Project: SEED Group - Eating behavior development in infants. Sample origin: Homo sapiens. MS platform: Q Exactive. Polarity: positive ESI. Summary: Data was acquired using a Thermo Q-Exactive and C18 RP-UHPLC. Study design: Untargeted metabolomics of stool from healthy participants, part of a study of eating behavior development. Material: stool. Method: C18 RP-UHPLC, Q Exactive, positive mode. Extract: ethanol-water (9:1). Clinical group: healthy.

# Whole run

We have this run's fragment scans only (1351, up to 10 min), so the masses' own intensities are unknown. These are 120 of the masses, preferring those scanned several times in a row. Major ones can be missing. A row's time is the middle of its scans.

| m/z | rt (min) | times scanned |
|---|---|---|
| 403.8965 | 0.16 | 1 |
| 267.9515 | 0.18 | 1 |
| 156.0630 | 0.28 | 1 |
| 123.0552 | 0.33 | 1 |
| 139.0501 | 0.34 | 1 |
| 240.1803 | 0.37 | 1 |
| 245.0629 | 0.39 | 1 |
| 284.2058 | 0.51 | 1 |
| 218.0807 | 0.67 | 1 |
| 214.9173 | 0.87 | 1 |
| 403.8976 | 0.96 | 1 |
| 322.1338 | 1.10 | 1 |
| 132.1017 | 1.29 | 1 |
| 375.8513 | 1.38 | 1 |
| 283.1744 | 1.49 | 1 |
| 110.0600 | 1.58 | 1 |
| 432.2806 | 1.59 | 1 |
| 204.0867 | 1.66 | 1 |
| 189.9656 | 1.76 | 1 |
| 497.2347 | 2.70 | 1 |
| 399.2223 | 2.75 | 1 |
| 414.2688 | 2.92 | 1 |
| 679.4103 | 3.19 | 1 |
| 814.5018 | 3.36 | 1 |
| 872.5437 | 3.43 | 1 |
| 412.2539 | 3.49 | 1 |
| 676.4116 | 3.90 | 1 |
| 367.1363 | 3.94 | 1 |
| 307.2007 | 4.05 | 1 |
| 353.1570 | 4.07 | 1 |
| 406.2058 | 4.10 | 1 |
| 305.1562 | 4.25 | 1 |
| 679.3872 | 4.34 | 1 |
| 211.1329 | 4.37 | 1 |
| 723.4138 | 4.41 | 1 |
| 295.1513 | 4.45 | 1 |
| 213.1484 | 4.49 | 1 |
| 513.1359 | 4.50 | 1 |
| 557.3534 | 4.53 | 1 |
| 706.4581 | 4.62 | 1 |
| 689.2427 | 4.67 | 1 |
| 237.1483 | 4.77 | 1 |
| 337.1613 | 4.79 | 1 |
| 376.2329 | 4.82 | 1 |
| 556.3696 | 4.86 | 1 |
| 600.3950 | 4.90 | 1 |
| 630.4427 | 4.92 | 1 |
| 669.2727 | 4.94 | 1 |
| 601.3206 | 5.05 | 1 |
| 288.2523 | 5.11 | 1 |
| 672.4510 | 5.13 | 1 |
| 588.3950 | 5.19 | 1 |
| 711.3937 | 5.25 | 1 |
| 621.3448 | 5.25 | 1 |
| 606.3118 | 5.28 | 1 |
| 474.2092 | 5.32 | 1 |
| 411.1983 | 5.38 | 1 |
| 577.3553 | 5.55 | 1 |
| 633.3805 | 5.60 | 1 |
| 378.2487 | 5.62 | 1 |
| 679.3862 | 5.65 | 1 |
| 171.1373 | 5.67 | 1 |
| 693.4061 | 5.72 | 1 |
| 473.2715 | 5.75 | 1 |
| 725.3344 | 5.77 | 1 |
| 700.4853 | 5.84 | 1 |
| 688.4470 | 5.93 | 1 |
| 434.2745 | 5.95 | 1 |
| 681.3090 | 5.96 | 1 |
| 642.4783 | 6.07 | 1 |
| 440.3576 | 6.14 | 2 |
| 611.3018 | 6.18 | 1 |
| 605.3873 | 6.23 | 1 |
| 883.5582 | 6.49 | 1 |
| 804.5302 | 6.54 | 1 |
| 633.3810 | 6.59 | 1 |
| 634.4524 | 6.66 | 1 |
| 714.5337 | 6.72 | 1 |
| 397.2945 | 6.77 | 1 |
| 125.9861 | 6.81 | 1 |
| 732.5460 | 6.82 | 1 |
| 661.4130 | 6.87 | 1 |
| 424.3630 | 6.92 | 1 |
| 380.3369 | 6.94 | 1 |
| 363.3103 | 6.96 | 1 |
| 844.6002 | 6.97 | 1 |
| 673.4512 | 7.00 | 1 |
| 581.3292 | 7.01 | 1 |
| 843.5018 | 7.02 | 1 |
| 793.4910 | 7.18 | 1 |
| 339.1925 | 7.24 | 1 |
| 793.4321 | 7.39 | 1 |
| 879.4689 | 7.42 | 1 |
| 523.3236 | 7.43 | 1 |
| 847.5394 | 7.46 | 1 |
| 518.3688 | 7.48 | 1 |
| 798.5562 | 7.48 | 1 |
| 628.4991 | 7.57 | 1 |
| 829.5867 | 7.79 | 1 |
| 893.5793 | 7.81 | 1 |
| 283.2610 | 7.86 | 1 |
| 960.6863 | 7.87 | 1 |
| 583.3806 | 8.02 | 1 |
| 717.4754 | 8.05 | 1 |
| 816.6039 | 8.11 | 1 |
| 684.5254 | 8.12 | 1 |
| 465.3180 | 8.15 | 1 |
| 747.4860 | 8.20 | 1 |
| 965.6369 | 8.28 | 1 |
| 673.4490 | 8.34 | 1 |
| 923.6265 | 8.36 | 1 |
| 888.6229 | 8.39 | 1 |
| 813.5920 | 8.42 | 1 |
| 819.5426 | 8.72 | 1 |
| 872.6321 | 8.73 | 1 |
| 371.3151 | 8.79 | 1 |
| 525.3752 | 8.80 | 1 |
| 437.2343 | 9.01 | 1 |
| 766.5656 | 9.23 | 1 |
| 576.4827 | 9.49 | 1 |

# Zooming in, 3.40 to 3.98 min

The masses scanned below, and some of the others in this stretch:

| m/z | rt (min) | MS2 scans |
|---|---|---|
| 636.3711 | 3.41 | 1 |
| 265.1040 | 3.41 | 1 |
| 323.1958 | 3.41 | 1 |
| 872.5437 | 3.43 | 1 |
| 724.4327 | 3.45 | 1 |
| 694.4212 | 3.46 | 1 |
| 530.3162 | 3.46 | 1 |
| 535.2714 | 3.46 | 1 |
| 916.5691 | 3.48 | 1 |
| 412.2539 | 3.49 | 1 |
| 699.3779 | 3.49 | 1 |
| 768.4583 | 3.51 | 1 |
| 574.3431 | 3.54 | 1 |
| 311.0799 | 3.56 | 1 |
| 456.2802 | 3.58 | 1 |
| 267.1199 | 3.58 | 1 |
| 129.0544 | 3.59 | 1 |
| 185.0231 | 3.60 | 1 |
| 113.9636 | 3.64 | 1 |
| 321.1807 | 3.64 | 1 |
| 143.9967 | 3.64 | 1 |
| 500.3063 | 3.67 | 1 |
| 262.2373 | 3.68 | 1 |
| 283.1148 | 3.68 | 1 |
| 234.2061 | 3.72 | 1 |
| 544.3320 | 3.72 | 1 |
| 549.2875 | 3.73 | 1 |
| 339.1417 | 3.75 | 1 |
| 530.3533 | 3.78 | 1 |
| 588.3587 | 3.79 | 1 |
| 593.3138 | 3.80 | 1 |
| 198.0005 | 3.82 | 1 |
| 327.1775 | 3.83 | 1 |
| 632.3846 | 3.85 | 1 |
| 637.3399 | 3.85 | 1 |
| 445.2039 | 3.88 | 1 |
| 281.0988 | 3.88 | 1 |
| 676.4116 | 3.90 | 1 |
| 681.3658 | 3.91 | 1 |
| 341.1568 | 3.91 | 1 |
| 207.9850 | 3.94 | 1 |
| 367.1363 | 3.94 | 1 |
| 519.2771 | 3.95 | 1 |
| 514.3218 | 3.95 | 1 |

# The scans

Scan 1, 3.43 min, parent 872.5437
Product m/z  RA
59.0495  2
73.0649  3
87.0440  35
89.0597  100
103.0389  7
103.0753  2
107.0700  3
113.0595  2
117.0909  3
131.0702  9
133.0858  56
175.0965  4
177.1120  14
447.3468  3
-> Likely OCCOCCOCCOCCOCCOCCOCCOCCOCCOCCOCCOCCOCCOCCOCCOCCOCCOCCOCCO (C38H78O20, [M+NH4]+). Class: Organooxygen compounds.
Peaks:
  87.0440 C4H7O2+
  89.0597 C4H9O2+
  103.0389 C4H7O3+
  131.0702 C6H11O3+
  175.0965 C8H15O4+
  177.1120 C8H17O4+
Structure candidates for C38H78O20 [M+NH4]+, most likely first:
  OCCOCCOCCOCCOCCOCCOCCOCCOCCOCCOCCOCCOCCOCCOCCOCCOCCOCCOCCO (0.73)
  none of these (0.27)

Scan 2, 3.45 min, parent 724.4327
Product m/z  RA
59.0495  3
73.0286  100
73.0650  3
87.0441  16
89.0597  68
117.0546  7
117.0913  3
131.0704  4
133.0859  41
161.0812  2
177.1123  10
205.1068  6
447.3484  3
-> Likely formula C31H62O17 ([M+NH4]+, ion C31H66NO17+).
Peaks:
  73.0286 C3H5O2+
  87.0441 C4H7O2+
  89.0597 C4H9O2+
  117.0546 C5H9O3+
  131.0704 C6H11O3+
  177.1123 C8H17O4+
  205.1068 C9H17O5+
Structure candidates for C31H62O17 [M+NH4]+, most likely first:
  O=C(O)CCOCCOCCOCCOCCOCCOCCOCCOCCOCCOCCOCCOCCOCCOCCO (0.15)
  O=COCCOCCOCCOCCOCCOCCOCCOCCOCCOCCOCCOCCOCCOCCOCCO (in silico) (0.10)
  COC(=O)COCCOCCOCCOCCOCCOCCOCCOCCOCCOCCOCCOCCOCCOCCO (0.08)
  none of these (0.67)

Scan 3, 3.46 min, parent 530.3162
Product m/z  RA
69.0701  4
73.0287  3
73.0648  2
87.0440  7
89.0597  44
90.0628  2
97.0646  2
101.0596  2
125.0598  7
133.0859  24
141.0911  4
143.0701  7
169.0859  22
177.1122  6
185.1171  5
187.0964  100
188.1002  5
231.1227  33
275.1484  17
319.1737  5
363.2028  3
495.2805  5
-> Likely formula C23H44O12 ([M+NH4]+, ion C23H48NO12+).
Peaks:
  69.0701 C5H9+
  87.0440 C4H7O2+
  89.0597 C4H9O2+
  125.0598 C7H9O2+
  143.0701 C7H11O3+
  169.0859 C9H13O3+
  177.1122 C8H17O4+
  185.1171 C10H17O3+
  187.0964 C9H15O4+
  231.1227 C11H19O5+
  275.1484 C13H23O6+
  495.2805 C23H43O11+ (H2O + NH3 lost)
Structure candidates for C23H44O12 [M+NH4]+, most likely first:
  O=C(O)CCCCCC(=O)OCCOCCOCCOCCOCCOCCOCCOCCO (in silico) (0.16)
  none of these (0.84)

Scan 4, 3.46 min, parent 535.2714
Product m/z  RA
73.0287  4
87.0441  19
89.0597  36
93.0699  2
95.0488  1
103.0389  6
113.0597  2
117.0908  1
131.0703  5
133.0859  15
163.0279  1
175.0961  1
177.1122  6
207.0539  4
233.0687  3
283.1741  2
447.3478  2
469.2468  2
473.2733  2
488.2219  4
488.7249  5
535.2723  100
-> Elutes with scan 3, and together they fit one molecule, C23H44O12, as [M+NH4]+ there and [M+Na]+ here. So this ion is probably C23H44NaO12+.
Peaks:
  73.0287 C3H5O2+
  87.0441 C4H7O2+
  89.0597 C4H9O2+
  93.0699 C7H9+
  103.0389 C4H7O3+
  113.0597 C6H9O2+
  117.0908 C6H13O2+
  131.0703 C6H11O3+
  177.1122 C8H17O4+
  283.1741 C12H27O7+
  473.2733 C22H42NaO9+ (CH2O3 lost)
  535.2723 C23H44NaO12+ (precursor)

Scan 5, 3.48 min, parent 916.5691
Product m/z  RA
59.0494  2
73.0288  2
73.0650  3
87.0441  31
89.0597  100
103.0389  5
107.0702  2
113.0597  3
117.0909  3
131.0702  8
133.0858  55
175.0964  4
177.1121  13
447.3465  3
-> Likely OCCOCCOCCOCCOCCOCCOCCOCCOCCOCCOCCOCCOCCOCCOCCOCCOCCOCCOCCOCCO (C40H82O21, [M+NH4]+).
Peaks:
  87.0441 C4H7O2+
  89.0597 C4H9O2+
  103.0389 C4H7O3+
  131.0702 C6H11O3+
  177.1121 C8H17O4+
Structure candidates for C40H82O21 [M+NH4]+, most likely first:
  OCCOCCOCCOCCOCCOCCOCCOCCOCCOCCOCCOCCOCCOCCOCCOCCOCCOCCOCCOCCO (0.77)
  none of these (0.23)

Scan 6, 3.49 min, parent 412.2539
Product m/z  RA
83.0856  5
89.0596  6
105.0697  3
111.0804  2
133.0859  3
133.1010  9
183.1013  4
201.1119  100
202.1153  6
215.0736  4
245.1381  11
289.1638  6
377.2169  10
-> Likely formula C18H34O9 ([M+NH4]+, ion C18H38NO9+).
Peaks:
  83.0856 C6H11+
  89.0596 C4H9O2+
  201.1119 C10H17O4+
  377.2169 C18H33O8+ (H2O + NH3 lost)
Structure candidates for C18H34O9 [M+NH4]+, most likely first:
  O=C(O)CCCCCCC(=O)OCCOCCOCCOCCOCCO (in silico) (0.15)
  none of these (0.85)

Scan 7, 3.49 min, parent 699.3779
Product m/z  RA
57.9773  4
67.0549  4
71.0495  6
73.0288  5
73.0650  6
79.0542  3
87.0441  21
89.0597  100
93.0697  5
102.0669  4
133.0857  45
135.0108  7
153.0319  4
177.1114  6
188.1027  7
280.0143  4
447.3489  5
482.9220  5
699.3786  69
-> Tentative composition C30H60NaO16+. Another ion of the same compound would help confirm this.
Peaks:
  71.0495 C4H7O+
  73.0288 C3H5O2+
  73.0650 C4H9O+
  87.0441 C4H7O2+
  89.0597 C4H9O2+
  93.0697 C7H9+
  177.1114 C8H17O4+
  447.3489 C28H47O4+
  699.3786 C30H60NaO16+ (precursor)

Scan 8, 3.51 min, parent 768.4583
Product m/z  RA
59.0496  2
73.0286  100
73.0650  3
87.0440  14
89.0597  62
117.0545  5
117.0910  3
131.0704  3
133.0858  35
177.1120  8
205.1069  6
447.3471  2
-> Likely formula C33H66O18 ([M+NH4]+, ion C33H70NO18+).
Peaks:
  73.0286 C3H5O2+
  87.0440 C4H7O2+
  89.0597 C4H9O2+
  117.0545 C5H9O3+
  177.1120 C8H17O4+
  205.1069 C9H17O5+
Structure candidates for C33H66O18 [M+NH4]+, most likely first:
  O=C(O)CCOCCOCCOCCOCCOCCOCCOCCOCCOCCOCCOCCOCCOCCOCCOCCO (0.20)
  COC(=O)COCCOCCOCCOCCOCCOCCOCCOCCOCCOCCOCCOCCOCCOCCOCCO (0.11)
  O=COCCOCCOCCOCCOCCOCCOCCOCCOCCOCCOCCOCCOCCOCCOCCOCCO (in silico) (0.09)
  none of these (0.60)

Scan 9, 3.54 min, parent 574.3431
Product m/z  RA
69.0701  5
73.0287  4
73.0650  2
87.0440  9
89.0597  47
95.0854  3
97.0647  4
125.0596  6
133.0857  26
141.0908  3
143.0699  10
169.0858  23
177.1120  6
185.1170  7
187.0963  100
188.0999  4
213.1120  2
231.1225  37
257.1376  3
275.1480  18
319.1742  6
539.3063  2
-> Likely formula C25H48O13 ([M+NH4]+, ion C25H52NO13+).
Peaks:
  69.0701 C5H9+
  87.0440 C4H7O2+
  89.0597 C4H9O2+
  125.0596 C7H9O2+
  143.0699 C7H11O3+
  169.0858 C9H13O3+
  177.1120 C8H17O4+
  185.1170 C10H17O3+
  187.0963 C9H15O4+
  231.1225 C11H19O5+
  275.1480 C13H23O6+
Structure candidates for C25H48O13 [M+NH4]+, most likely first:
  O=C(O)CCCCCC(=O)OCCOCCOCCOCCOCCOCCOCCOCCOCCO (in silico) (0.19)
  none of these (0.81)

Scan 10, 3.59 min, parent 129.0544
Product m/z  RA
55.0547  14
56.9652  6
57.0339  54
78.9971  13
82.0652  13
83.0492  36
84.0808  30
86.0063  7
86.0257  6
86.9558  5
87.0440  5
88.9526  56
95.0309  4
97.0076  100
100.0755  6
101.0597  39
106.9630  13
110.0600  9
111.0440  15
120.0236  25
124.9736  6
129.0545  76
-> Precursor loses H2O to 111.0440, CO to 101.0597, CH2O2 to 83.0492, C2H2O3 to 55.0547. By mass alone: 111.0440 C6H7O2+, 101.0597 C5H9O2+, 83.0492 C5H7O+, 57.0339 C3H5O+, 55.0547 C4H7+. Formula: undetermined. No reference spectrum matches.

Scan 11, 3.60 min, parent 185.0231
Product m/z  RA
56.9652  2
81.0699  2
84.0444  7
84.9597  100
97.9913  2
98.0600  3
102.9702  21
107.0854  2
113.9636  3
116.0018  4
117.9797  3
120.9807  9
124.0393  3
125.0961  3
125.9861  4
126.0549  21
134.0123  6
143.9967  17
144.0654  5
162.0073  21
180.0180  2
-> Reads as calcium adduct ion (CaC5H9N2O3+).

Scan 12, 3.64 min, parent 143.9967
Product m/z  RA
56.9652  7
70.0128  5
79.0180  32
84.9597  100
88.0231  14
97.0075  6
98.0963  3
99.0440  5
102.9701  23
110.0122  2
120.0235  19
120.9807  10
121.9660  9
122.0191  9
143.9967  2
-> Likely inorganic or metal-containing ion. A better scan would help confirm this.

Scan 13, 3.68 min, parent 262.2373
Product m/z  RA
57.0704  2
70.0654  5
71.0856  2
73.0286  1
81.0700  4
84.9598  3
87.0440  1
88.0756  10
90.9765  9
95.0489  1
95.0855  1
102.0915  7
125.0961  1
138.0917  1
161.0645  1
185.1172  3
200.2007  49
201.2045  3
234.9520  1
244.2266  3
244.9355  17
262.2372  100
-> [M+H]+ of C14H31NO3; best candidate, uncertain: 2-[2-(2-hydroxyethoxy)ethyl-octylamino]ethanol, CCCCCCCCN(CCO)CCOCCO.
Peaks:
  57.0704 C4H9+
  70.0654 C4H8N+
  71.0856 C5H11+
  81.0700 C6H9+
  88.0756 C4H10NO+
  102.0915 C5H12NO+
  200.2007 C12H26NO+ (C2H6O2 lost)
  244.2266 C14H30NO2+ (H2O lost)
  262.2372 C14H32NO3+ (precursor)
Structure candidates for C14H31NO3 [M+H]+, most likely first:
  2-[2-(2-hydroxyethoxy)ethyl-octylamino]ethanol, CCCCCCCCN(CCO)CCOCCO (0.66)
  none of these (0.34)

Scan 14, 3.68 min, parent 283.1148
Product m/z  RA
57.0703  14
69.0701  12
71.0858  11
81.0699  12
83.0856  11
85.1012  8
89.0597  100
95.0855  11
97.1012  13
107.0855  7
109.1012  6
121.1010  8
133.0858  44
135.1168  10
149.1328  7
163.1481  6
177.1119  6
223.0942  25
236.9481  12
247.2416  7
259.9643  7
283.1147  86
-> Likely formula C12H20O6 ([M+Na]+, ion C12H20NaO6+).
Peaks:
  57.0703 C4H9+
  69.0701 C5H9+
  71.0858 C5H11+
  81.0699 C6H9+
  83.0856 C6H11+
  85.1012 C6H13+
  89.0597 C4H9O2+
  95.0855 C7H11+
  97.1012 C7H13+
  107.0855 C8H11+
  109.1012 C8H13+
  121.1010 C9H13+
  135.1168 C10H15+
  177.1119 C8H17O4+
  223.0942 C10H16NaO4+ (C2H4O2 lost)
  283.1147 C12H20NaO6+ (precursor)

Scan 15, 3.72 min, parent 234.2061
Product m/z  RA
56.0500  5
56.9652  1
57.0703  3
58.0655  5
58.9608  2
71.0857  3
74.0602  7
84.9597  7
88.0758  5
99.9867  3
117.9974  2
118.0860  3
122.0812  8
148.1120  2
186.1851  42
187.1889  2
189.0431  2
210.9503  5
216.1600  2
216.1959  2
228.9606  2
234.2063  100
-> Likely formula C12H27NO3 ([M+H]+, ion C12H28NO3+). A better scan would help confirm this.
Peaks:
  56.0500 C3H6N+
  57.0703 C4H9+
  58.0655 C3H8N+
  71.0857 C5H11+
  74.0602 C3H8NO+
  88.0758 C4H10NO+
  118.0860 C5H12NO2+
  122.0812 C4H12NO3+
  186.1851 C11H24NO+ (CH4O2 lost)
  234.2063 C12H28NO3+ (precursor)
Structure candidates for C12H27NO3 [M+H]+, most likely first:
  N,N-bis(2-hydroxyethyl)octan-1-amine oxide, CCCCCCCC[N+]([O-])(CCO)CCO (0.47)
  CCCCC(CC)C[N+]([O-])(CCO)CCO (in silico) (0.03)
  none of these (0.50)

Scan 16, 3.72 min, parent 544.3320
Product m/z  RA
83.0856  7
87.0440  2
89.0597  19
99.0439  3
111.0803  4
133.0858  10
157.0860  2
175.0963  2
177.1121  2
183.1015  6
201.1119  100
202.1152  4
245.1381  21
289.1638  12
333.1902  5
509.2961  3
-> [M+NH4]+ of C24H46O12; best candidate, uncertain: O=C(CCCCCCC(=O)OCCOCCOCCOCCO)OCCOCCOCCOCCO.
Peaks:
  83.0856 C6H11+
  89.0597 C4H9O2+
  111.0803 C7H11O+
  183.1015 C10H15O3+
  201.1119 C10H17O4+
  245.1381 C12H21O5+
  289.1638 C14H25O6+
Structure candidates for C24H46O12 [M+NH4]+, most likely first:
  O=C(CCCCCCC(=O)OCCOCCOCCOCCO)OCCOCCOCCOCCO (0.62)
  none of these (0.38)

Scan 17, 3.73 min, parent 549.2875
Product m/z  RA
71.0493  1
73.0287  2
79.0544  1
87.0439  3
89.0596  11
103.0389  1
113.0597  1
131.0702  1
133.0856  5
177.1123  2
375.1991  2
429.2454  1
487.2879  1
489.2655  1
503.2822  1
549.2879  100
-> Comes out with scan 16, and together they fit one molecule, C24H46O12, as [M+NH4]+ there and [M+Na]+ here. [M+Na]+ of C24H46O12; best candidate, uncertain: O=C(CCCCCCC(=O)OCCOCCOCCOCCO)OCCOCCOCCOCCO. Another ion of the same compound would help confirm this.
Peaks:
  71.0493 C4H7O+
  73.0287 C3H5O2+
  79.0544 C6H7+
  87.0439 C4H7O2+
  89.0596 C4H9O2+
  103.0389 C4H7O3+
  113.0597 C6H9O2+
  131.0702 C6H11O3+
  177.1123 C8H17O4+
  375.1991 C16H32NaO8+
  429.2454 C20H38NaO8+
  487.2879 C23H44NaO9+ (CH2O3 lost)
  489.2655 C22H42NaO10+ (C2H4O2 lost)
  503.2822 C23H44NaO10+ (CH2O2 lost)
  549.2879 C24H46NaO12+ (precursor)

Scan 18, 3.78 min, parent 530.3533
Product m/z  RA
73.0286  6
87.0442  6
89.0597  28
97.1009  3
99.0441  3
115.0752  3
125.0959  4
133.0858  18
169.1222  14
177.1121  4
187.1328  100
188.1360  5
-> Likely formula C24H48O11 ([M+NH4]+, ion C24H52NO11+). Class: Fatty Acyls.
Peaks:
  73.0286 C3H5O2+
  87.0442 C4H7O2+
  89.0597 C4H9O2+
  169.1222 C10H17O2+
  177.1121 C8H17O4+
  187.1328 C10H19O3+
Structure candidates for C24H48O11 [M+NH4]+, most likely first:
  O=C(CCCCCCCO)OCCOCCOCCOCCOCCOCCOCCOCCO (in silico) (0.20)
  none of these (0.80)

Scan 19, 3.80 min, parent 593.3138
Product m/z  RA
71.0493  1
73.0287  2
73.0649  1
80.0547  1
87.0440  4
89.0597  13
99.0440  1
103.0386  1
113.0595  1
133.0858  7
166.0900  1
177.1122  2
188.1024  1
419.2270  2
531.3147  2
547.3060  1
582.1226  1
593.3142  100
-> Likely formula C26H50O13 ([M+Na]+, ion C26H50NaO13+). Another ion of the same compound would help confirm this.
Peaks:
  71.0493 C4H7O+
  73.0287 C3H5O2+
  73.0649 C4H9O+
  87.0440 C4H7O2+
  89.0597 C4H9O2+
  99.0440 C5H7O2+
  103.0386 C4H7O3+
  113.0595 C6H9O2+
  177.1122 C8H17O4+
  531.3147 C25H48NaO10+ (CH2O3 lost)
  547.3060 C25H48NaO11+ (CH2O2 lost)
  593.3142 C26H50NaO13+ (precursor)

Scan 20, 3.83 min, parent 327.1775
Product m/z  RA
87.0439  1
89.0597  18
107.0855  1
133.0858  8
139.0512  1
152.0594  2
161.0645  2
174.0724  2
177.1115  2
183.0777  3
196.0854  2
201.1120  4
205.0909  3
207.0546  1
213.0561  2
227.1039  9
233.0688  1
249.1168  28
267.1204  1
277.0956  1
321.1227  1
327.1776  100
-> Likely formula C15H28O6 ([M+Na]+, ion C15H28NaO6+). A better scan would help confirm this.
Peaks:
  89.0597 C4H9O2+
  177.1115 C8H17O4+
  201.1120 C10H17O4+
  327.1776 C15H28NaO6+ (precursor)

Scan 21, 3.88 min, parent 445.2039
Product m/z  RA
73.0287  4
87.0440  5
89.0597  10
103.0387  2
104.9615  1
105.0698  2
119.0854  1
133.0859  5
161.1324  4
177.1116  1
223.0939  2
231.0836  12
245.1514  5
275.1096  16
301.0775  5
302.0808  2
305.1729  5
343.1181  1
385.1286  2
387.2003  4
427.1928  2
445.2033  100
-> Likely formula C19H34O10 ([M+Na]+, ion C19H34NaO10+).
Peaks:
  73.0287 C3H5O2+
  87.0440 C4H7O2+
  89.0597 C4H9O2+
  103.0387 C4H7O3+
  105.0698 C8H9+
  119.0854 C9H11+
  161.1324 C12H17+
  177.1116 C8H17O4+
  223.0939 C10H16NaO4+
  231.0836 C8H16NaO6+
  245.1514 C14H22NaO2+
  275.1096 C10H20NaO7+
  305.1729 C16H26NaO4+
  427.1928 C19H32NaO9+ (H2O lost)
  445.2033 C19H34NaO10+ (precursor)

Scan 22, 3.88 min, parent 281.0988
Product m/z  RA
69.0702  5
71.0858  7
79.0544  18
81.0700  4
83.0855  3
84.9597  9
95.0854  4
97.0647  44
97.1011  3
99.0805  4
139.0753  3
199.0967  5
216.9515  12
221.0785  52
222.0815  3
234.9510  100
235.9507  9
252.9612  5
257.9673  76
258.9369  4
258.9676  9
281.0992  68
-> Likely formula C12H18O6 ([M+Na]+, ion C12H18NaO6+). Much of the strong signal is not assigned to this ion.

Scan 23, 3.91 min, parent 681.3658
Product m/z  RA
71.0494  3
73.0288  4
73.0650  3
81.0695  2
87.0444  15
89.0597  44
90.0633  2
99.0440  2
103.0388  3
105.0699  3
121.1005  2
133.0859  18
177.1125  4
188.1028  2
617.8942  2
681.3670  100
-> Likely formula C30H58O15 ([M+Na]+, ion C30H58NaO15+). Another ion of the same compound would help confirm this.
Peaks:
  71.0494 C4H7O+
  73.0288 C3H5O2+
  73.0650 C4H9O+
  87.0444 C4H7O2+
  89.0597 C4H9O2+
  99.0440 C5H7O2+
  103.0388 C4H7O3+
  105.0699 C8H9+
  177.1125 C8H17O4+
  681.3670 C30H58NaO15+ (precursor)

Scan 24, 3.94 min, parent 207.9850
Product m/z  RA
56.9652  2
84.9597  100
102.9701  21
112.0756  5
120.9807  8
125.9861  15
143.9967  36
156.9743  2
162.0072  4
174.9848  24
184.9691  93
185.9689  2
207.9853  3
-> Likely inorganic or metal-containing ion.

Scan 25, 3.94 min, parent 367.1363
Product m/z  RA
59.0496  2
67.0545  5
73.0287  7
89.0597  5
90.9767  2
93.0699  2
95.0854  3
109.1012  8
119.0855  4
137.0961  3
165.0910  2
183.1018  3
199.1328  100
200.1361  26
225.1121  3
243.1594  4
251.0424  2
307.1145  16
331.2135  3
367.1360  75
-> Likely formula C16H24O8 ([M+Na]+, ion C16H24NaO8+).
Peaks:
  67.0545 C5H7+
  73.0287 C3H5O2+
  89.0597 C4H9O2+
  109.1012 C8H13+
  199.1328 C11H19O3+
  307.1145 C14H20NaO6+ (C2H4O2 lost)
  367.1360 C16H24NaO8+ (precursor)

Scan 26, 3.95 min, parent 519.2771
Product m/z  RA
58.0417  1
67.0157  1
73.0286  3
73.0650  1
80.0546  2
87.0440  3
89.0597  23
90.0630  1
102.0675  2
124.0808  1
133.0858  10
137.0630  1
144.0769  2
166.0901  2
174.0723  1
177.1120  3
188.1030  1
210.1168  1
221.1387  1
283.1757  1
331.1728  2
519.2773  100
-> Likely formula C23H44O11 ([M+Na]+, ion C23H44NaO11+). Another ion of the same compound would help confirm this.
Peaks:
  67.0157 C2H4NaO+
  73.0286 C3H5O2+
  73.0650 C4H9O+
  87.0440 C4H7O2+
  89.0597 C4H9O2+
  177.1120 C8H17O4+
  221.1387 C10H21O5+
  331.1728 C14H28NaO7+
  519.2773 C23H44NaO11+ (precursor)

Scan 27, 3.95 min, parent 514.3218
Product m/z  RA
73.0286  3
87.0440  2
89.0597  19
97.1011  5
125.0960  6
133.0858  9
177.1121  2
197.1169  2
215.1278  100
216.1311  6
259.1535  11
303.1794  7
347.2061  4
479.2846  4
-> Comes out with scan 26, and the two masses fit one molecule, C23H44O11, as [M+Na]+ there and [M+NH4]+ here. That would make the ion C23H48NO11+.
Peaks:
  89.0597 C4H9O2+
  97.1011 C7H13+
  125.0960 C8H13O+
  215.1278 C11H19O4+
  259.1535 C13H23O5+
Structure candidates for C23H44O11 [M+NH4]+, most likely first:
  O=C(O)CCCCCCCC(=O)OCCOCCOCCOCCOCCOCCOCCO (in silico) (0.15)
  O=C(CCCCCCCC(=O)OCCOCCOCCOCCO)OCCOCCOCCO (in silico) (0.07)
  none of these (0.78)

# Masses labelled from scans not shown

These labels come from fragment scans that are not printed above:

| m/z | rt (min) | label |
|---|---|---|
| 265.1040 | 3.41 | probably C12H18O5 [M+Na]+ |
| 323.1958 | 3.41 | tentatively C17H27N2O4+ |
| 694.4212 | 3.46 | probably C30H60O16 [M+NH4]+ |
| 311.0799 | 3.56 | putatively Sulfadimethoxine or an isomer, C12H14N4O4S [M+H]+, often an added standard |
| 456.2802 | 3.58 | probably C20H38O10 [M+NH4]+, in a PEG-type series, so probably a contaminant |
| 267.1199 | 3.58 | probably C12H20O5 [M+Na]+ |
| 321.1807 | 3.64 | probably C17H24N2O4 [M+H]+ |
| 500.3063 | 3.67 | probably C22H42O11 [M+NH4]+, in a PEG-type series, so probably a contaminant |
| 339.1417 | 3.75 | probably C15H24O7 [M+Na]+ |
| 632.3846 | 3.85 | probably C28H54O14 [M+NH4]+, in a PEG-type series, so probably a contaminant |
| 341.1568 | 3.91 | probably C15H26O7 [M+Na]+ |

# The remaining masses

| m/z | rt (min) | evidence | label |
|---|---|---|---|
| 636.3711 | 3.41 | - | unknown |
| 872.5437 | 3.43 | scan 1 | likely OCCOCCOCCOCCOCCOCCOCCOCCOCCOCCOCCOCCOCCOCCOCCOCCOCCOCCOCCO, C38H78O20 [M+NH4]+, usually a lab contaminant |
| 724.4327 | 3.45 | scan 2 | probably C31H62O17 [M+NH4]+ |
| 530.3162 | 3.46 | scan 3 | probably C23H44O12 [M+NH4]+ |
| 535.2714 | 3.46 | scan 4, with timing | probably [M+Na]+ of the molecule that gives 530.3162 (C23H44O12) |
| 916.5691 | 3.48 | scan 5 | likely OCCOCCOCCOCCOCCOCCOCCOCCOCCOCCOCCOCCOCCOCCOCCOCCOCCOCCOCCOCCO, C40H82O21 [M+NH4]+, usually a lab contaminant |
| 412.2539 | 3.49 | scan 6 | probably C18H34O9 [M+NH4]+, in a PEG-type series, so probably a contaminant |
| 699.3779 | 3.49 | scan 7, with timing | probably [M+Na]+ of the molecule that gives 694.4212 (C30H60O16) |
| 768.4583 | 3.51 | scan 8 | probably C33H66O18 [M+NH4]+ |
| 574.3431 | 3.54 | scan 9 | probably C25H48O13 [M+NH4]+ |
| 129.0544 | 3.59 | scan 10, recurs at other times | unknown (perhaps background, or a peak's tail) |
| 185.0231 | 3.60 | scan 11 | probably a calcium adduct ion |
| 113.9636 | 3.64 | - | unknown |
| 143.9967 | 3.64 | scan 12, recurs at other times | probably an inorganic or metal-containing ion (perhaps background, or a peak's tail) |
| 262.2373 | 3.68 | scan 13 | tentatively 2-[2-(2-hydroxyethoxy)ethyl-octylamino]ethanol, C14H31NO3 [M+H]+, usually a lab contaminant |
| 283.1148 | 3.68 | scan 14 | probably C12H20O6 [M+Na]+ |
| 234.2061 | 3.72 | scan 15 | probably C12H27NO3 [M+H]+ |
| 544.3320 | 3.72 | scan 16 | tentatively O=C(CCCCCCC(=O)OCCOCCOCCOCCO)OCCOCCOCCOCCO, C24H46O12 [M+NH4]+, usually a lab contaminant |
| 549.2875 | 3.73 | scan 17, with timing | probably [M+Na]+ of the molecule that gives 544.3320 (tentatively O=C(CCCCCCC(=O)OCCOCCOCCOCCO)OCCOCCOCCOCCO), usually a lab contaminant |
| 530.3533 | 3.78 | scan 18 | probably C24H48O11 [M+NH4]+ |
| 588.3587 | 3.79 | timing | probably [M+NH4]+ of the molecule that gives 593.3138 (C26H50O13) |
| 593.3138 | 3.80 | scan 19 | probably C26H50O13 [M+Na]+ |
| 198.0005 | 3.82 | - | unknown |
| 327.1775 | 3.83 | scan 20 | probably C15H28O6 [M+Na]+ |
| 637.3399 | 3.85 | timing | probably [M+Na]+ of the molecule that gives 632.3846 (C28H54O14), in a PEG-type series, so probably a contaminant |
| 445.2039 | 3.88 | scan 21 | probably C19H34O10 [M+Na]+ |
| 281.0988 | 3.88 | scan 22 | probably C12H18O6 [M+Na]+ (the spectrum may be mixed) |
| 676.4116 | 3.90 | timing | probably [M+NH4]+ of the molecule that gives 681.3658 (C30H58O15) |
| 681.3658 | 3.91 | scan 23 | probably C30H58O15 [M+Na]+ |
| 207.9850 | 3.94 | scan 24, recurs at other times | probably an inorganic or metal-containing ion (perhaps background, or a peak's tail) |
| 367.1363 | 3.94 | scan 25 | probably C16H24O8 [M+Na]+ |
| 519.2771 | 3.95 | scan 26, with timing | probably [M+Na]+ of the molecule that gives 514.3218 (C23H44O11), in a PEG-type series, so probably a contaminant |
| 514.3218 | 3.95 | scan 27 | probably C23H44O11 [M+NH4]+, in a PEG-type series, so probably a contaminant |

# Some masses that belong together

- At 3.46 min, 2 masses probably come from one molecule, C30H60O16: 694.4212 [M+NH4]+ and 699.3779 [M+Na]+.
- At 3.46 min, 2 masses probably come from one molecule, C23H44O12: 530.3162 [M+NH4]+ and 535.2714 [M+Na]+.
- At 3.72 min, 2 masses probably come from one molecule, tentatively O=C(CCCCCCC(=O)OCCOCCOCCOCCO)OCCOCCOCCOCCO (C24H46O12), usually a lab contaminant: 544.3320 [M+NH4]+ and 549.2875 [M+Na]+.
- At 3.80 min, 2 masses probably come from one molecule, C26H50O13: 593.3138 [M+Na]+ and 588.3587 [M+NH4]+.
- At 3.85 min, 2 masses probably come from one molecule, C28H54O14, in a PEG-type series, so probably a contaminant: 632.3846 [M+NH4]+ and 637.3399 [M+Na]+.
- At 3.91 min, 2 masses probably come from one molecule, C30H58O15: 681.3658 [M+Na]+ and 676.4116 [M+NH4]+.
- At 3.95 min, 2 masses probably come from one molecule, C23H44O11, in a PEG-type series, so probably a contaminant: 514.3218 [M+NH4]+ and 519.2771 [M+Na]+.